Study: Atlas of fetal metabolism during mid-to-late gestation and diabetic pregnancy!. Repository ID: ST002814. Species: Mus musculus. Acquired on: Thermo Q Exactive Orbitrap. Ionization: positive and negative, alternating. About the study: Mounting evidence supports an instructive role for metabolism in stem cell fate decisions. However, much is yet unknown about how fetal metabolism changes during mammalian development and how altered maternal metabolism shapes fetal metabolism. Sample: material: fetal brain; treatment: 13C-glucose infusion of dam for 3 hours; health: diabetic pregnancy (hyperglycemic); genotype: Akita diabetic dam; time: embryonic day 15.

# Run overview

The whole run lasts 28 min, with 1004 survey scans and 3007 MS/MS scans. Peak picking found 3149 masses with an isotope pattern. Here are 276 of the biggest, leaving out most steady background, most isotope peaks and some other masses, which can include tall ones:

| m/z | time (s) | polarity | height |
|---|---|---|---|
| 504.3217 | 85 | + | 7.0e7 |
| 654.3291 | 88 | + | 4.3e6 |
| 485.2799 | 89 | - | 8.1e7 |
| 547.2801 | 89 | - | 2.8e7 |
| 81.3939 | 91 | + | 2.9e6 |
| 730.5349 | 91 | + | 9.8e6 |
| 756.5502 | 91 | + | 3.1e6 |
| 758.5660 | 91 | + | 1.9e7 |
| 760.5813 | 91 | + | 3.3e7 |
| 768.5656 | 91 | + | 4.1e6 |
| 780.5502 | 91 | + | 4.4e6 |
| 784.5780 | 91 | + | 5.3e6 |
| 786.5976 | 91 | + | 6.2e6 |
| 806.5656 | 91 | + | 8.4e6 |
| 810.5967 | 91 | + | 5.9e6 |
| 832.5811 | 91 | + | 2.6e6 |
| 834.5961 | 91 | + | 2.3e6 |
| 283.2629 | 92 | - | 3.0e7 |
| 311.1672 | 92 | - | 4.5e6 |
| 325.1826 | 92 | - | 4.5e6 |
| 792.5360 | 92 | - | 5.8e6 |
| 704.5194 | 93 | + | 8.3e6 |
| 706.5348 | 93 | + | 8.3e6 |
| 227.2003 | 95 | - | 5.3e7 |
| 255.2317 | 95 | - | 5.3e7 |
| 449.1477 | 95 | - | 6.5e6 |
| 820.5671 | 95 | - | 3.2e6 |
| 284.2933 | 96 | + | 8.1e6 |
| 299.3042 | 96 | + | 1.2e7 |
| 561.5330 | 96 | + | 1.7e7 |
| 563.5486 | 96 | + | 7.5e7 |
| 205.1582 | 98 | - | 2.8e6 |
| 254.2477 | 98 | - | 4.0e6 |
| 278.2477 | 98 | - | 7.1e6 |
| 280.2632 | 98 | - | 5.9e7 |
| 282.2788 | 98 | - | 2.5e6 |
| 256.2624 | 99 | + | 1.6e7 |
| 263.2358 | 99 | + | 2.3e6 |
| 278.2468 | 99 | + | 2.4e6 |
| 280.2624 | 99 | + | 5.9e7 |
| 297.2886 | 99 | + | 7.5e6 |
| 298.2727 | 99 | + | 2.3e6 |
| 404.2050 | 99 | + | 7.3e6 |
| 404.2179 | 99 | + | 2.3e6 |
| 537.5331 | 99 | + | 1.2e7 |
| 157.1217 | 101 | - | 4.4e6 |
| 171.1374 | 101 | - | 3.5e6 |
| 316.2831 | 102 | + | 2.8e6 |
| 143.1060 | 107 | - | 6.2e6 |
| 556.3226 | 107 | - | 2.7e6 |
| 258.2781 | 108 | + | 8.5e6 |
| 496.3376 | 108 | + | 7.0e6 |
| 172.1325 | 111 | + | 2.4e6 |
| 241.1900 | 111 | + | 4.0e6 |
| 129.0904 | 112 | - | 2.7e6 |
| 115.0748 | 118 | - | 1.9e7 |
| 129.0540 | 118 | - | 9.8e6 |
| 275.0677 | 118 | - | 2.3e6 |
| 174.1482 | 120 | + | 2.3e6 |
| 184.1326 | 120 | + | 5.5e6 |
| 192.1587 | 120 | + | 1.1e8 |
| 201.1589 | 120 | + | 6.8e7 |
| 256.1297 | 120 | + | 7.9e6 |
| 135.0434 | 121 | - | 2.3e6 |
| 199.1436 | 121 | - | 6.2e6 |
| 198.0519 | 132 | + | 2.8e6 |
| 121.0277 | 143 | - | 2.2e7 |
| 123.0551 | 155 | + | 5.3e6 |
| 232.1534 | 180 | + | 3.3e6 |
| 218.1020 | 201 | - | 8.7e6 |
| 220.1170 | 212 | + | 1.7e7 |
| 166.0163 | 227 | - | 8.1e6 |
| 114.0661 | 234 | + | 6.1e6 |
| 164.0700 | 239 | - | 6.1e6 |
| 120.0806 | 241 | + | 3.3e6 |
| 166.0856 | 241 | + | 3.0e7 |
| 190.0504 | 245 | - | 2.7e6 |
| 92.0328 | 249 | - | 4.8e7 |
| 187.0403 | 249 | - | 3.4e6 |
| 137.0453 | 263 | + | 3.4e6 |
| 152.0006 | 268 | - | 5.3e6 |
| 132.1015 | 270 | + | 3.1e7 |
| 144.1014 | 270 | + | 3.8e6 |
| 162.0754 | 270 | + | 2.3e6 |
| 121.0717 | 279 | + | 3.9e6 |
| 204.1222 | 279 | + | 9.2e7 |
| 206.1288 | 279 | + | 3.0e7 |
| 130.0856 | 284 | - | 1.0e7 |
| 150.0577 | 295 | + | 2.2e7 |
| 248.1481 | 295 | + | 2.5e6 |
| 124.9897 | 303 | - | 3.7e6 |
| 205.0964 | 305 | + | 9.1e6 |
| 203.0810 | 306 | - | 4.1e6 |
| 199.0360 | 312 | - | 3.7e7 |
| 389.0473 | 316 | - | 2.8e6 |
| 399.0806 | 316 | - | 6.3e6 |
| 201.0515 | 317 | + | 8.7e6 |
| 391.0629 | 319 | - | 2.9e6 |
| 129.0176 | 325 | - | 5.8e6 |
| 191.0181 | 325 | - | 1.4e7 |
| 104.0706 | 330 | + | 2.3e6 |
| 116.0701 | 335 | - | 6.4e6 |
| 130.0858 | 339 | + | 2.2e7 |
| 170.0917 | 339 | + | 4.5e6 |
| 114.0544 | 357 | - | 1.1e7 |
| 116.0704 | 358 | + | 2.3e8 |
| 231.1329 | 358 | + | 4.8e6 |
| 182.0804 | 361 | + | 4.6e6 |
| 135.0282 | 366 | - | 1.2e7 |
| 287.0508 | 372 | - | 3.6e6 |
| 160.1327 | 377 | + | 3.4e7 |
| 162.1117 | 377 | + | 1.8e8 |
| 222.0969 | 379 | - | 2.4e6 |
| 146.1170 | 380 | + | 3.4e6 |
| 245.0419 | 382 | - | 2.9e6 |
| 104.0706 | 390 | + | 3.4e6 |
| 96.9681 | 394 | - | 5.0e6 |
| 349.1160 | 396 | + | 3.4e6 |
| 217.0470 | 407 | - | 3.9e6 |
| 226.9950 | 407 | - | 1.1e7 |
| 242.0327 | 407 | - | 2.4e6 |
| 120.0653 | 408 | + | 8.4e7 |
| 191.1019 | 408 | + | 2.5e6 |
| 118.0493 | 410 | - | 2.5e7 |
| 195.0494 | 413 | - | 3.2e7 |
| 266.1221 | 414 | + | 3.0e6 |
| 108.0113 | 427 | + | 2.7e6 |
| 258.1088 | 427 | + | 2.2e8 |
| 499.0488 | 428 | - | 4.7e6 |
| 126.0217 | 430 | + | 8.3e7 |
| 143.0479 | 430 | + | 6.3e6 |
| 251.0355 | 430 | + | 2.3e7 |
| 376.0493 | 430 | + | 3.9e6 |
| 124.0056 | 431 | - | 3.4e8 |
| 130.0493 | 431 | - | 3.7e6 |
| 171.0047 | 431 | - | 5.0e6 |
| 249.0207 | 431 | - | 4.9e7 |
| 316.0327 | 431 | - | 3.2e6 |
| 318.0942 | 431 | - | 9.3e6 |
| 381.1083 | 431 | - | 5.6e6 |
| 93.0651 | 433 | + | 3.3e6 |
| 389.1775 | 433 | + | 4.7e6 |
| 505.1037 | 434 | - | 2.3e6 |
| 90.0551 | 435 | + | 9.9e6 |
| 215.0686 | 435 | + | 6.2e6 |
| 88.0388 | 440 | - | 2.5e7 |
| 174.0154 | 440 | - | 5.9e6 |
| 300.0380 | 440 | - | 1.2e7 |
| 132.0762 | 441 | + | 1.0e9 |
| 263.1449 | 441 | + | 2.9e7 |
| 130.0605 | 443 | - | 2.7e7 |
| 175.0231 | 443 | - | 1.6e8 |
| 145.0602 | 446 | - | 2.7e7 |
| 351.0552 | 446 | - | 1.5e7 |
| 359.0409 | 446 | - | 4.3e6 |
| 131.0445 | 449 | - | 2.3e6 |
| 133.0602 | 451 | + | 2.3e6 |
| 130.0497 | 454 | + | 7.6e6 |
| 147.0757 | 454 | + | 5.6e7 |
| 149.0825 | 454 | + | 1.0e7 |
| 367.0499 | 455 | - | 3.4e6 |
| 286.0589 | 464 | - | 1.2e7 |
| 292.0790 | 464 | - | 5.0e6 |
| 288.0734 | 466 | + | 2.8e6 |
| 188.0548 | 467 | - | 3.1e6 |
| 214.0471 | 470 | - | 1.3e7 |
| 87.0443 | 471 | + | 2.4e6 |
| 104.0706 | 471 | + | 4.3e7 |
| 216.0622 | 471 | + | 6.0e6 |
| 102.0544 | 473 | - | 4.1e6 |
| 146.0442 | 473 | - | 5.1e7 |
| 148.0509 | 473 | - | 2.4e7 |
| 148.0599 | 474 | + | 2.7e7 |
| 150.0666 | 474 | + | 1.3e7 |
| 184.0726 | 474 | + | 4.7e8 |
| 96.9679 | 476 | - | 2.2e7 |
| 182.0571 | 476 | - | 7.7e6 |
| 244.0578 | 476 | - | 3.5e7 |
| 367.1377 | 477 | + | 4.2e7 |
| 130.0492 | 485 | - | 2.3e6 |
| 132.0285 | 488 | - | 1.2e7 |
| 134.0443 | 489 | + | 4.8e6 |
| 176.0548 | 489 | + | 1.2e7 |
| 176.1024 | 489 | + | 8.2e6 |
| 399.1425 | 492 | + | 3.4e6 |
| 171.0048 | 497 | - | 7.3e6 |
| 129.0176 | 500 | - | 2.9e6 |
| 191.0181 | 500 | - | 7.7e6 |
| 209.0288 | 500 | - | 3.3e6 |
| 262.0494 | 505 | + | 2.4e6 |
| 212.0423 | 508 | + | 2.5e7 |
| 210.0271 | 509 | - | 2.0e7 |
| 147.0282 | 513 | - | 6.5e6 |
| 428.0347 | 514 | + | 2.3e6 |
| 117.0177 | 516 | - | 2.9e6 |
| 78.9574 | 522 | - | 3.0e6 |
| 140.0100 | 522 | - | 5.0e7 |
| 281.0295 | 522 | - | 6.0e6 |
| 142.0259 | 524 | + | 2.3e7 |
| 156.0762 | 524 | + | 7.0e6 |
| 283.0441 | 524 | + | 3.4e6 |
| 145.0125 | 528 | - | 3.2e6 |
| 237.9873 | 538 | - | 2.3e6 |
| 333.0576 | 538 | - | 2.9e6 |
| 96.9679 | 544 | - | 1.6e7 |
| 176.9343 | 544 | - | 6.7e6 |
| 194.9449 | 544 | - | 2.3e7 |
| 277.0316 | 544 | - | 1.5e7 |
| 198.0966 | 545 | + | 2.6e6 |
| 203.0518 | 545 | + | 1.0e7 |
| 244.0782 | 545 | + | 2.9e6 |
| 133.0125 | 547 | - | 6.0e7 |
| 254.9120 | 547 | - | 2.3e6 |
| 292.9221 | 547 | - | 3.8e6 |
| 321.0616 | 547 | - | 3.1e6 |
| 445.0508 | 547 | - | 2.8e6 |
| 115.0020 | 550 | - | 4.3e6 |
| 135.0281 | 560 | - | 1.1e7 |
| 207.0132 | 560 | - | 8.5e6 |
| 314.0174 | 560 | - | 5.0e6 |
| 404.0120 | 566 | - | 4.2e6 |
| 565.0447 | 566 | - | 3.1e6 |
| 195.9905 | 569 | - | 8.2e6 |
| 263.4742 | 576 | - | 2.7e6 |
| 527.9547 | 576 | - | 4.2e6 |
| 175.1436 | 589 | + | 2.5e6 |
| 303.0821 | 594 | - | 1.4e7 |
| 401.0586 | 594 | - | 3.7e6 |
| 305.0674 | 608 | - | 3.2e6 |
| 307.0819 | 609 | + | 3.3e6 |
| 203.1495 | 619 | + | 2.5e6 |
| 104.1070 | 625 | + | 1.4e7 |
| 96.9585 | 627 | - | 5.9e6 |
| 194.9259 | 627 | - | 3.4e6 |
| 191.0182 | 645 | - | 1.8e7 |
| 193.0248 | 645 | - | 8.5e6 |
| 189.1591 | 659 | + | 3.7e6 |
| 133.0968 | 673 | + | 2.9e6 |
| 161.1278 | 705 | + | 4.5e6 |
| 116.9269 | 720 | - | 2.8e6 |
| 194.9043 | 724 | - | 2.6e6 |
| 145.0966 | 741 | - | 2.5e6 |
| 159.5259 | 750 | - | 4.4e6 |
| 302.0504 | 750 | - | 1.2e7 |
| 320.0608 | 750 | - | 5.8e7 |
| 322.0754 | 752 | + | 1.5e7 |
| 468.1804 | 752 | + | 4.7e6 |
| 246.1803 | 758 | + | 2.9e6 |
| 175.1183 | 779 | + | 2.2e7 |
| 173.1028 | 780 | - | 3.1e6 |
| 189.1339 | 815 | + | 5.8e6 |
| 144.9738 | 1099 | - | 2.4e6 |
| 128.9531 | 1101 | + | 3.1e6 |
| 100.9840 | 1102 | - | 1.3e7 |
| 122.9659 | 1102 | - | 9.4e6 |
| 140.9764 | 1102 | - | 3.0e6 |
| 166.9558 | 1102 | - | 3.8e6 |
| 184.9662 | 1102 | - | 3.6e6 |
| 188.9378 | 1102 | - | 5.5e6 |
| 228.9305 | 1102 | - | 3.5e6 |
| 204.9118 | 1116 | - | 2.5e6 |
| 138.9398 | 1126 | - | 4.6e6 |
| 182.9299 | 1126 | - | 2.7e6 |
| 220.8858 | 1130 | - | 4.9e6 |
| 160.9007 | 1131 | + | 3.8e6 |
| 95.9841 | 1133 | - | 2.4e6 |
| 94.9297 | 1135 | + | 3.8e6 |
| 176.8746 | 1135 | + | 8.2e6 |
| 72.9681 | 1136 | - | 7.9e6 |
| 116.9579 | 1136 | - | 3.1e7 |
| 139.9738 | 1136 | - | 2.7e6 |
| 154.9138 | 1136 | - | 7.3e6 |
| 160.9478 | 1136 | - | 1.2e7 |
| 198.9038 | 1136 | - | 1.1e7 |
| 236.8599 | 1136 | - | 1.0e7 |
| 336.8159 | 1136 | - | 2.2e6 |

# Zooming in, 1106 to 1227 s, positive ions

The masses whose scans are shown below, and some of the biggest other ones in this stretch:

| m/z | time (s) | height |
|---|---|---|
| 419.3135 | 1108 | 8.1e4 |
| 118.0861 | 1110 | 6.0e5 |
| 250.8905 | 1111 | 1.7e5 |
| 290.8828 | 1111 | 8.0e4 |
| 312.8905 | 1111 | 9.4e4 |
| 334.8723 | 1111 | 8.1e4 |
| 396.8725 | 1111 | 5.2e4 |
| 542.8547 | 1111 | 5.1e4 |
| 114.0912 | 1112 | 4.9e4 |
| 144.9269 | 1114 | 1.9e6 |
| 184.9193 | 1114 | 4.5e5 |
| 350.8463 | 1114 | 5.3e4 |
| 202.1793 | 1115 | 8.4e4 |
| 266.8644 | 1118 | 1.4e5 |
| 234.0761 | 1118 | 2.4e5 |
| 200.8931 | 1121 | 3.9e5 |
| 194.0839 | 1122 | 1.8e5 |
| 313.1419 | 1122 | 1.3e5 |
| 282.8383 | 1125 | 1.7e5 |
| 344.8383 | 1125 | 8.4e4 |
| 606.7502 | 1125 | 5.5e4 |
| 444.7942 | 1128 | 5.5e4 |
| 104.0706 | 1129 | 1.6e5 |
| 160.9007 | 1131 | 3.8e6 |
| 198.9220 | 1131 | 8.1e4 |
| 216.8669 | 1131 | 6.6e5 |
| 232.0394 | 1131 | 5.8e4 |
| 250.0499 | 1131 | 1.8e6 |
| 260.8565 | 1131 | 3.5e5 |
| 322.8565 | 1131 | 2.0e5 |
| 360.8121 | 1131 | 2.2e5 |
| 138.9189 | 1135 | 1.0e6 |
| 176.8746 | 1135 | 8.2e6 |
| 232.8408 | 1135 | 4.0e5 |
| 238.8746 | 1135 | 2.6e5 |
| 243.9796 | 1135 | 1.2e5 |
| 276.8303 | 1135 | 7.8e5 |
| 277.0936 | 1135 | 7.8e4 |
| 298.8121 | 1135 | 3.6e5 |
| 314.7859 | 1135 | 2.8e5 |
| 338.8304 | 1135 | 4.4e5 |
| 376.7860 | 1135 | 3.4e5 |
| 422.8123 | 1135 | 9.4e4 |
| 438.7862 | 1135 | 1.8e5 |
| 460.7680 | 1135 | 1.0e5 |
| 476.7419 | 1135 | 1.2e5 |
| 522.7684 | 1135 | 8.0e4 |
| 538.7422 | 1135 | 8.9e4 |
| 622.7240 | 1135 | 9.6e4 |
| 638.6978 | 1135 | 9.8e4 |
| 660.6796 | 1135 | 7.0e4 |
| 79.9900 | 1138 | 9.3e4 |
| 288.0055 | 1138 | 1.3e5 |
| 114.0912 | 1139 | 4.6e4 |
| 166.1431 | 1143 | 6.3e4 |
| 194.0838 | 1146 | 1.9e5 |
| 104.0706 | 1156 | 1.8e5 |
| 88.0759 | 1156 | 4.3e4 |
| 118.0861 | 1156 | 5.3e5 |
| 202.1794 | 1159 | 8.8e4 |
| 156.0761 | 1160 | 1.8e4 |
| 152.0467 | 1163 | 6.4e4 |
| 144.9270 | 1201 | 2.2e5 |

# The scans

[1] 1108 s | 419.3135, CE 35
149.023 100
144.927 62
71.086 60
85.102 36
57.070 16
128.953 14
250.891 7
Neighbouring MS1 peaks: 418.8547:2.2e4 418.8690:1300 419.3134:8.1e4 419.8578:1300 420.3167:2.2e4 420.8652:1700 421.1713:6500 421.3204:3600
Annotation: Ion C26H43O4+, likely [M+H]+ of C26H42O4; structure open. Estimated probability 0.95. Likely class: Benzene and substituted derivatives.
Peaks:
  57.070 C4H9+
  71.086 C5H11+
  85.102 C6H13+
  149.023 C8H5O3+

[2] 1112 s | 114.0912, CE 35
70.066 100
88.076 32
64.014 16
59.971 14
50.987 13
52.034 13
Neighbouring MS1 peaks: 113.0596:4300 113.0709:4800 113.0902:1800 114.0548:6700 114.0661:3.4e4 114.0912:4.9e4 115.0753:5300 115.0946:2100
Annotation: Ion C6H12NO+, likely [M+H]+ of C6H11NO; structure open. Estimated probability 0.70.
Peaks:
  70.066 C4H8N+ loss of C2H4O
  88.076 C4H10NO+ loss of C2H2
Possible structures for C6H11NO [M+H]+ (probability):
  2,4,5-trimethyl-2,5-dihydro-1,3-oxazole, CC1=NC(C)OC1C, p=0.28
  something else, p=0.72

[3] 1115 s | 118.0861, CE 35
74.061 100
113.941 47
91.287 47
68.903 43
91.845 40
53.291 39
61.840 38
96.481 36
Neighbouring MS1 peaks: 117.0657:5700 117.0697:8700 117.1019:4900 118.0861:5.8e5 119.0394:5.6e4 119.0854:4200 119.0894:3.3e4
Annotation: The ion is C5H12NO2+. Much of the strong signal is not assigned to this ion.

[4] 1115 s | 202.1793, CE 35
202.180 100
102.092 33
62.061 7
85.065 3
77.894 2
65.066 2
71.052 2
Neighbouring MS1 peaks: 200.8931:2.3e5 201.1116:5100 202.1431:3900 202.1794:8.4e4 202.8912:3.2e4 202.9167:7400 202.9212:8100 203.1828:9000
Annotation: [M+H]+ of C11H23NO2, probably 4-Hydroxy-1-(2-hydroxyethyl)-2,2,6,6-tetramethylpiperidine, CC1(C)CC(O)CC(C)(C)N1CCO. Estimated probability 0.77. Likely class: Piperidines.
Peaks:
  62.061 C2H8NO+ loss of C9H16O
  85.065 C5H9O+ loss of C6H15NO
  102.092 C5H12NO+ loss of C6H12O
  202.180 precursor
Possible structures for C11H23NO2 [M+H]+ (probability):
  4-Hydroxy-1-(2-hydroxyethyl)-2,2,6,6-tetramethylpiperidine, CC1(C)CC(O)CC(C)(C)N1CCO, p=0.77
  1-(2-hydroxyethyl)-2,2,5,6-tetramethylpiperidin-4-ol, CC1C(O)CC(C)(C)N(CCO)C1C, p=0.04
  1-(2-hydroxyethyl)-2,2,5,5-tetramethylpiperidin-4-ol, CC1(C)CN(CCO)C(C)(C)CC1O, p=0.04
  something else, p=0.15

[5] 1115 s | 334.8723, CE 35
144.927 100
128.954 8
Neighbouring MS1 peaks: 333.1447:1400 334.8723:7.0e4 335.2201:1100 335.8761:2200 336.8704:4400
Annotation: Likely inorganic or metal-containing ion. Estimated probability 0.80.

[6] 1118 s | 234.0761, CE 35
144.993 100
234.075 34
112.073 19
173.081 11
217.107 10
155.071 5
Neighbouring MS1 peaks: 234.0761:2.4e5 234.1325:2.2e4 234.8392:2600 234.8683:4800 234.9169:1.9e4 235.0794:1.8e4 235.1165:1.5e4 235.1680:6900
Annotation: Tentatively C[N+](C)(CCO)CCCS(=O)(=O)[O-] (C7H17NO4S, [M+Na]+). Estimated probability 0.59.
Peaks:
  112.073 C4H11NNaO+ loss of C3H6O3S
  144.993 C3H6NaO3S+ loss of C4H11NO
  234.075 precursor
Possible structures for C7H17NO4S [M+Na]+ (probability):
  C[N+](C)(CCO)CCCS(=O)(=O)[O-], p=0.59
  something else, p=0.41

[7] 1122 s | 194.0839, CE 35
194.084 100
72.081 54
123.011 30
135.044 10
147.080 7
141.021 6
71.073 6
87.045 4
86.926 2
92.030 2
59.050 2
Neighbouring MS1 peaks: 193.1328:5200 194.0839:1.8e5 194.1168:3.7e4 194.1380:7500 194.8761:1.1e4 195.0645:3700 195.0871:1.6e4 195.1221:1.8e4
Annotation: Ion formula probably C7H16NO3S+. Estimated probability 0.77.
Peaks:
  59.050 C3H7O+ loss of C4H9NO2S
  72.081 C4H10N+ loss of C3H6O3S
  87.045 C4H7O2+ loss of C3H9NOS
  123.011 C3H7O3S+ loss of C4H9N
  194.084 precursor

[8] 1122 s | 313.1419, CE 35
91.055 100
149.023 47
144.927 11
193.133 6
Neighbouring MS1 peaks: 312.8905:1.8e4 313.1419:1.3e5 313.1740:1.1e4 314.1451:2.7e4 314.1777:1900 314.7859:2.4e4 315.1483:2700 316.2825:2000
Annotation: [M+H]+ of C19H20O4; probably Benzyl butyl phthalate, CCCCOC(=O)c1ccccc1C(=O)OCc1ccccc1 or a near isomer. Estimated probability 0.86. Likely class: Benzene and substituted derivatives.
Peaks:
  91.055 C7H7+
  149.023 C8H5O3+ loss of C11H16O

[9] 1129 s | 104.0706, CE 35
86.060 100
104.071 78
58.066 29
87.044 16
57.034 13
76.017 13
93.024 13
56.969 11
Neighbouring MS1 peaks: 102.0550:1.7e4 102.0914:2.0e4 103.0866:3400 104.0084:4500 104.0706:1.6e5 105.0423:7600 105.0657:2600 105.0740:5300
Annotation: Tentatively 3-aminoisobutanoic acid, CC(CN)C(=O)O (C4H9NO2, [M+H]+). Estimated probability 0.61.
Peaks:
  57.034 C3H5O+ loss of CH5NO
  58.066 C3H8N+ loss of CH2O2
  86.060 C4H8NO+ loss of H2O
  87.044 C4H7O2+ loss of NH3
  104.071 precursor
Possible structures for C4H9NO2 [M+H]+ (probability):
  3-aminoisobutanoic acid, CC(CN)C(=O)O, p=0.61
  something else, p=0.39

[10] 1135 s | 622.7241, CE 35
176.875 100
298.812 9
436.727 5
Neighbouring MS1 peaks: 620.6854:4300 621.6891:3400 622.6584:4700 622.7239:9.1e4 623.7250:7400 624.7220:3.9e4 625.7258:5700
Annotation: Likely inorganic or metal-containing ion. Estimated probability 0.80.

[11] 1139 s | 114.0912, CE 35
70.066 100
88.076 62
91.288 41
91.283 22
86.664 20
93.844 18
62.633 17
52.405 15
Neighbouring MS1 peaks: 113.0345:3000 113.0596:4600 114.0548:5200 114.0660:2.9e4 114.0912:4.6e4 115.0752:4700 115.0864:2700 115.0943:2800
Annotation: Ion C6H12NO+, likely [M+H]+ of C6H11NO; structure open. Estimated probability 0.86.
Peaks:
  70.066 C4H8N+ loss of C2H4O
  88.076 C4H10NO+ loss of C2H2
Possible structures for C6H13NO2 [M+H-H2O]+ (probability):
  4-(2-Hydroxyethyl)morpholine, OCCN1CCOCC1, p=0.16
  something else, p=0.84

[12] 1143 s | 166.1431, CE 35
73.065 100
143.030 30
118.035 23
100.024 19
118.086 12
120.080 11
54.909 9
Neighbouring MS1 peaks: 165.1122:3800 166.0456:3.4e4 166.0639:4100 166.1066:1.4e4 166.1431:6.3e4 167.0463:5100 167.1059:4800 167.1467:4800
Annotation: Ion C7H20NO3+, likely [M+NH4]+ of C7H16O3; structure open. Estimated probability 0.81. Likely class: Organooxygen compounds.
Peaks:
  73.065 C4H9O+
Possible structures for C7H16O3 [M+NH4]+ (probability):
  1-(1-methoxypropan-2-yloxy)propan-2-ol, COCC(C)OCC(C)O, p=0.20
  something else, p=0.80

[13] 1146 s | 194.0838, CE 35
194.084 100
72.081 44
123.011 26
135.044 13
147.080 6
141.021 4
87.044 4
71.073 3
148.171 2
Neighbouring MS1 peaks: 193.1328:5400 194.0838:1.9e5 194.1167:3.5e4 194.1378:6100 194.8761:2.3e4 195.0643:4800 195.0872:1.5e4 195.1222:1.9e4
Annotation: Ion formula probably C7H16NO3S+. Estimated probability 0.77.
Peaks:
  72.081 C4H10N+ loss of C3H6O3S
  87.044 C4H7O2+ loss of C3H9NOS
  123.011 C3H7O3S+ loss of C4H9N
  194.084 precursor

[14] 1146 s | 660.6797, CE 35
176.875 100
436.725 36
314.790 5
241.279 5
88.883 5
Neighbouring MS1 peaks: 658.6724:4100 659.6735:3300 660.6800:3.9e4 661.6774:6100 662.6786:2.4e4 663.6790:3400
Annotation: Likely inorganic or metal-containing ion. Estimated probability 0.65.

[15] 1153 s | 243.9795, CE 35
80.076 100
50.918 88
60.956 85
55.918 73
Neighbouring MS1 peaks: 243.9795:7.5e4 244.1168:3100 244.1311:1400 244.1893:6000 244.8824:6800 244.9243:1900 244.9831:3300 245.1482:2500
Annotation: Likely inorganic or metal-containing ion. Estimated probability 0.65.

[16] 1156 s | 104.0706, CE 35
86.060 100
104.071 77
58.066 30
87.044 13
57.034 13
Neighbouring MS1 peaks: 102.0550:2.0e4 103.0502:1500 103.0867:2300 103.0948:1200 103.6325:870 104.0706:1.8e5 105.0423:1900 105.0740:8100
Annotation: Tentatively 3-aminoisobutanoic acid, CC(CN)C(=O)O (C4H9NO2, [M+H]+). Estimated probability 0.62.
Peaks:
  57.034 C3H5O+ loss of CH5NO
  58.066 C3H8N+ loss of CH2O2
  86.060 C4H8NO+ loss of H2O
  87.044 C4H7O2+ loss of NH3
  104.071 precursor
Possible structures for C4H9NO2 [M+H]+ (probability):
  3-aminoisobutanoic acid, CC(CN)C(=O)O, p=0.62
  something else, p=0.38

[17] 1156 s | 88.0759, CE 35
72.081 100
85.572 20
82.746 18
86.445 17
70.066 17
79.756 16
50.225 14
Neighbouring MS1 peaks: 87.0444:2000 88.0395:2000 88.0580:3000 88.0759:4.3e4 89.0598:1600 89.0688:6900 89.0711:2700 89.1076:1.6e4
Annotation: Ion C4H10NO+, likely [M+H]+ of C4H9NO; structure open.

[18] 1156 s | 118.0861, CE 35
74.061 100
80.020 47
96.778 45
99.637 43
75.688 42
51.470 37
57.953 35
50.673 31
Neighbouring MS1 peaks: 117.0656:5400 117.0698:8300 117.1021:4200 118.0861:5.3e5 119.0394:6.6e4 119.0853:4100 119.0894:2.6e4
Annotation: The ion is C5H12NO2+. Much of the strong signal is not assigned to this ion.

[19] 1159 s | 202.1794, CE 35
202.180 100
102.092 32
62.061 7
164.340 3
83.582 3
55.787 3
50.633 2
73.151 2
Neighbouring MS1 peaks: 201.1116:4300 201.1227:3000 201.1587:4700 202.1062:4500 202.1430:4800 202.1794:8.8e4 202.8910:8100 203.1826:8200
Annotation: [M+H]+ of C11H23NO2; probably 4-Hydroxy-1-(2-hydroxyethyl)-2,2,6,6-tetramethylpiperidine, CC1(C)CC(O)CC(C)(C)N1CCO or a near isomer. Estimated probability 0.74.
Peaks:
  62.061 C2H8NO+ loss of C9H16O
  102.092 C5H12NO+ loss of C6H12O
  202.180 precursor
Possible structures for C11H23NO2 [M+H]+ (probability):
  4-Hydroxy-1-(2-hydroxyethyl)-2,2,6,6-tetramethylpiperidine, CC1(C)CC(O)CC(C)(C)N1CCO, p=0.35
  something else, p=0.65

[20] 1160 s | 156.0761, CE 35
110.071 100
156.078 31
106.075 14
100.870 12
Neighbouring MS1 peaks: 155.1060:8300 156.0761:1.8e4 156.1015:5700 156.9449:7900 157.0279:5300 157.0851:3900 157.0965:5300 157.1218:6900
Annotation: Ion C6H10N3O2+, likely [M+H]+ of C6H9N3O2; structure open. Estimated probability 0.73.
Peaks:
  110.071 C5H8N3+ loss of CH2O2
  156.078 precursor
Possible structures for C6H9N3O2 [M+H]+ (probability):
  histidine, NC(Cc1c[nH]cn1)C(=O)O, p=0.12
  Cc1ncc(N)n1CC(=O)O (in silico), p=0.06
  3-(1-Pyrazolyl)-alanine, NC(Cn1cccn1)C(=O)O, p=0.05
  something else, p=0.77

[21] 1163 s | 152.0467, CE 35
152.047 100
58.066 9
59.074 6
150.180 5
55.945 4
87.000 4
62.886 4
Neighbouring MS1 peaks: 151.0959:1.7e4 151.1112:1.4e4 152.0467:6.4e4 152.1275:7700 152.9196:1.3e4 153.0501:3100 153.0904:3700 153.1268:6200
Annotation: The ion is C6H11KNO+. This ion alone may not settle the call.

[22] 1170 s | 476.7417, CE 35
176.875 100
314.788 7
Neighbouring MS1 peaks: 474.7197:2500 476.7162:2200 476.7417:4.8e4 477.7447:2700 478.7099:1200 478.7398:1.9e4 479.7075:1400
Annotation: Likely inorganic or metal-containing ion. Estimated probability 0.65.

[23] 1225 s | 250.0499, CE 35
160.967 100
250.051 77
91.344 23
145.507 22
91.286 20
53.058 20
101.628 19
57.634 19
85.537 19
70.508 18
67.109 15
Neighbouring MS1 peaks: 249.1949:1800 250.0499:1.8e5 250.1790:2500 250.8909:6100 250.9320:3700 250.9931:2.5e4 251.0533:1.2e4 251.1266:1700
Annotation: The ion is C7H17KNO4S+. This ion alone may not settle the call.

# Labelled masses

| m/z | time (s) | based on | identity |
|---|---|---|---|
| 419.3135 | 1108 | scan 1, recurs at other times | probably C26H42O4 [M+H]+ (perhaps background, or a peak's tail) |
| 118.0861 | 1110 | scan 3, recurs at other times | probably C5H12NO2+ (the spectrum may be mixed) (perhaps background, or a peak's tail) |
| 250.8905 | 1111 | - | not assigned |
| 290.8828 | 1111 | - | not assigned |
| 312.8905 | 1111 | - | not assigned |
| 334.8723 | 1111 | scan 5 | probably an inorganic or metal-containing ion |
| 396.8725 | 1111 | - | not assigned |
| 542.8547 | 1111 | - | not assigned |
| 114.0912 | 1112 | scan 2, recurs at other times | probably C6H11NO [M+H]+ (perhaps background, or a peak's tail) |
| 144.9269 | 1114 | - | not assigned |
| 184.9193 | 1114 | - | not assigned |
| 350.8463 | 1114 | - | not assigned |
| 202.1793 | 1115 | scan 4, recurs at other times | likely 4-Hydroxy-1-(2-hydroxyethyl)-2,2,6,6-tetramethylpiperidine, C11H23NO2 [M+H]+, usually a lab contaminant (perhaps background, or a peak's tail) |
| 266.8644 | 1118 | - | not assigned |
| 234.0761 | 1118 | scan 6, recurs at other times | tentatively C[N+](C)(CCO)CCCS(=O)(=O)[O-], C7H17NO4S [M+Na]+, usually a lab contaminant (perhaps background, or a peak's tail) |
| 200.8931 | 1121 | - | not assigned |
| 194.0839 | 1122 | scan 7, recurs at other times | tentatively C7H16NO3S+ (perhaps background, or a peak's tail) |
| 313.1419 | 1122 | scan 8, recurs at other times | likely Benzyl butyl phthalate or an isomer, C19H20O4 [M+H]+, usually a lab contaminant (perhaps background, or a peak's tail) |
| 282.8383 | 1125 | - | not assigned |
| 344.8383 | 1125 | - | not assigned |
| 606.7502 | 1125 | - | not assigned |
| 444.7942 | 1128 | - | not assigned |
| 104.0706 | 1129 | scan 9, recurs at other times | tentatively 3-aminoisobutanoic acid, C4H9NO2 [M+H]+ (perhaps background, or a peak's tail) |
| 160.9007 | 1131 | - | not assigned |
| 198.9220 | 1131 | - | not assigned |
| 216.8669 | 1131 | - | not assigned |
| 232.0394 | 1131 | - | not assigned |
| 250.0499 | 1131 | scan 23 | probably C7H17KNO4S+ |
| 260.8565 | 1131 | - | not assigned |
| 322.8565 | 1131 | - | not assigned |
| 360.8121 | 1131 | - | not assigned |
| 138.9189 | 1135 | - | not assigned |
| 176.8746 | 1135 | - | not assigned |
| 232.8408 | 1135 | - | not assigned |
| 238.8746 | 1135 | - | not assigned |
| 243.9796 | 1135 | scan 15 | probably an inorganic or metal-containing ion |
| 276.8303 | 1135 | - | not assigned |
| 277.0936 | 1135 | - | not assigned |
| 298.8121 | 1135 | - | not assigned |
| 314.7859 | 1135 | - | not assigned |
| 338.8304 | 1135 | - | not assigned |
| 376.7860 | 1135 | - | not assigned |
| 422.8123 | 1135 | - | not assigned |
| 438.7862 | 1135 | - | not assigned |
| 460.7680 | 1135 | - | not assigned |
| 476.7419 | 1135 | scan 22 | probably an inorganic or metal-containing ion |
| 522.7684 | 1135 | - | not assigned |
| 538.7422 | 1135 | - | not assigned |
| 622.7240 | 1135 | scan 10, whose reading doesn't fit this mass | not assigned |
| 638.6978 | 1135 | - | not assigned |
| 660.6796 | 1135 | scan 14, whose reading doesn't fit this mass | not assigned |
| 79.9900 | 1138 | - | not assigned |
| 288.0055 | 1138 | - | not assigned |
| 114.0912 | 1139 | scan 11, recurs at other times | probably C6H11NO [M+H]+ (perhaps background, or a peak's tail) |
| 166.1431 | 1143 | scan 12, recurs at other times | probably C7H16O3 [M+NH4]+ (perhaps background, or a peak's tail) |
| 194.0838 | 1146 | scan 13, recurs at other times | tentatively C7H16NO3S+ (perhaps background, or a peak's tail) |
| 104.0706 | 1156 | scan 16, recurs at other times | tentatively 3-aminoisobutanoic acid, C4H9NO2 [M+H]+ (perhaps background, or a peak's tail) |
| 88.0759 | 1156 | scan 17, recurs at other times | probably C4H9NO [M+H]+ (perhaps background, or a peak's tail) |
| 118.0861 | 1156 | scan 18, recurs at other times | probably C5H12NO2+ (the spectrum may be mixed) (perhaps background, or a peak's tail) |
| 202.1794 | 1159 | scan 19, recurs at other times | likely 4-Hydroxy-1-(2-hydroxyethyl)-2,2,6,6-tetramethylpiperidine or an isomer, C11H23NO2 [M+H]+, usually a lab contaminant (perhaps background, or a peak's tail) |
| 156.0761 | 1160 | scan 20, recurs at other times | probably C6H9N3O2 [M+H]+ (perhaps background, or a peak's tail) |
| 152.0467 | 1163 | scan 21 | probably C6H11KNO+ |
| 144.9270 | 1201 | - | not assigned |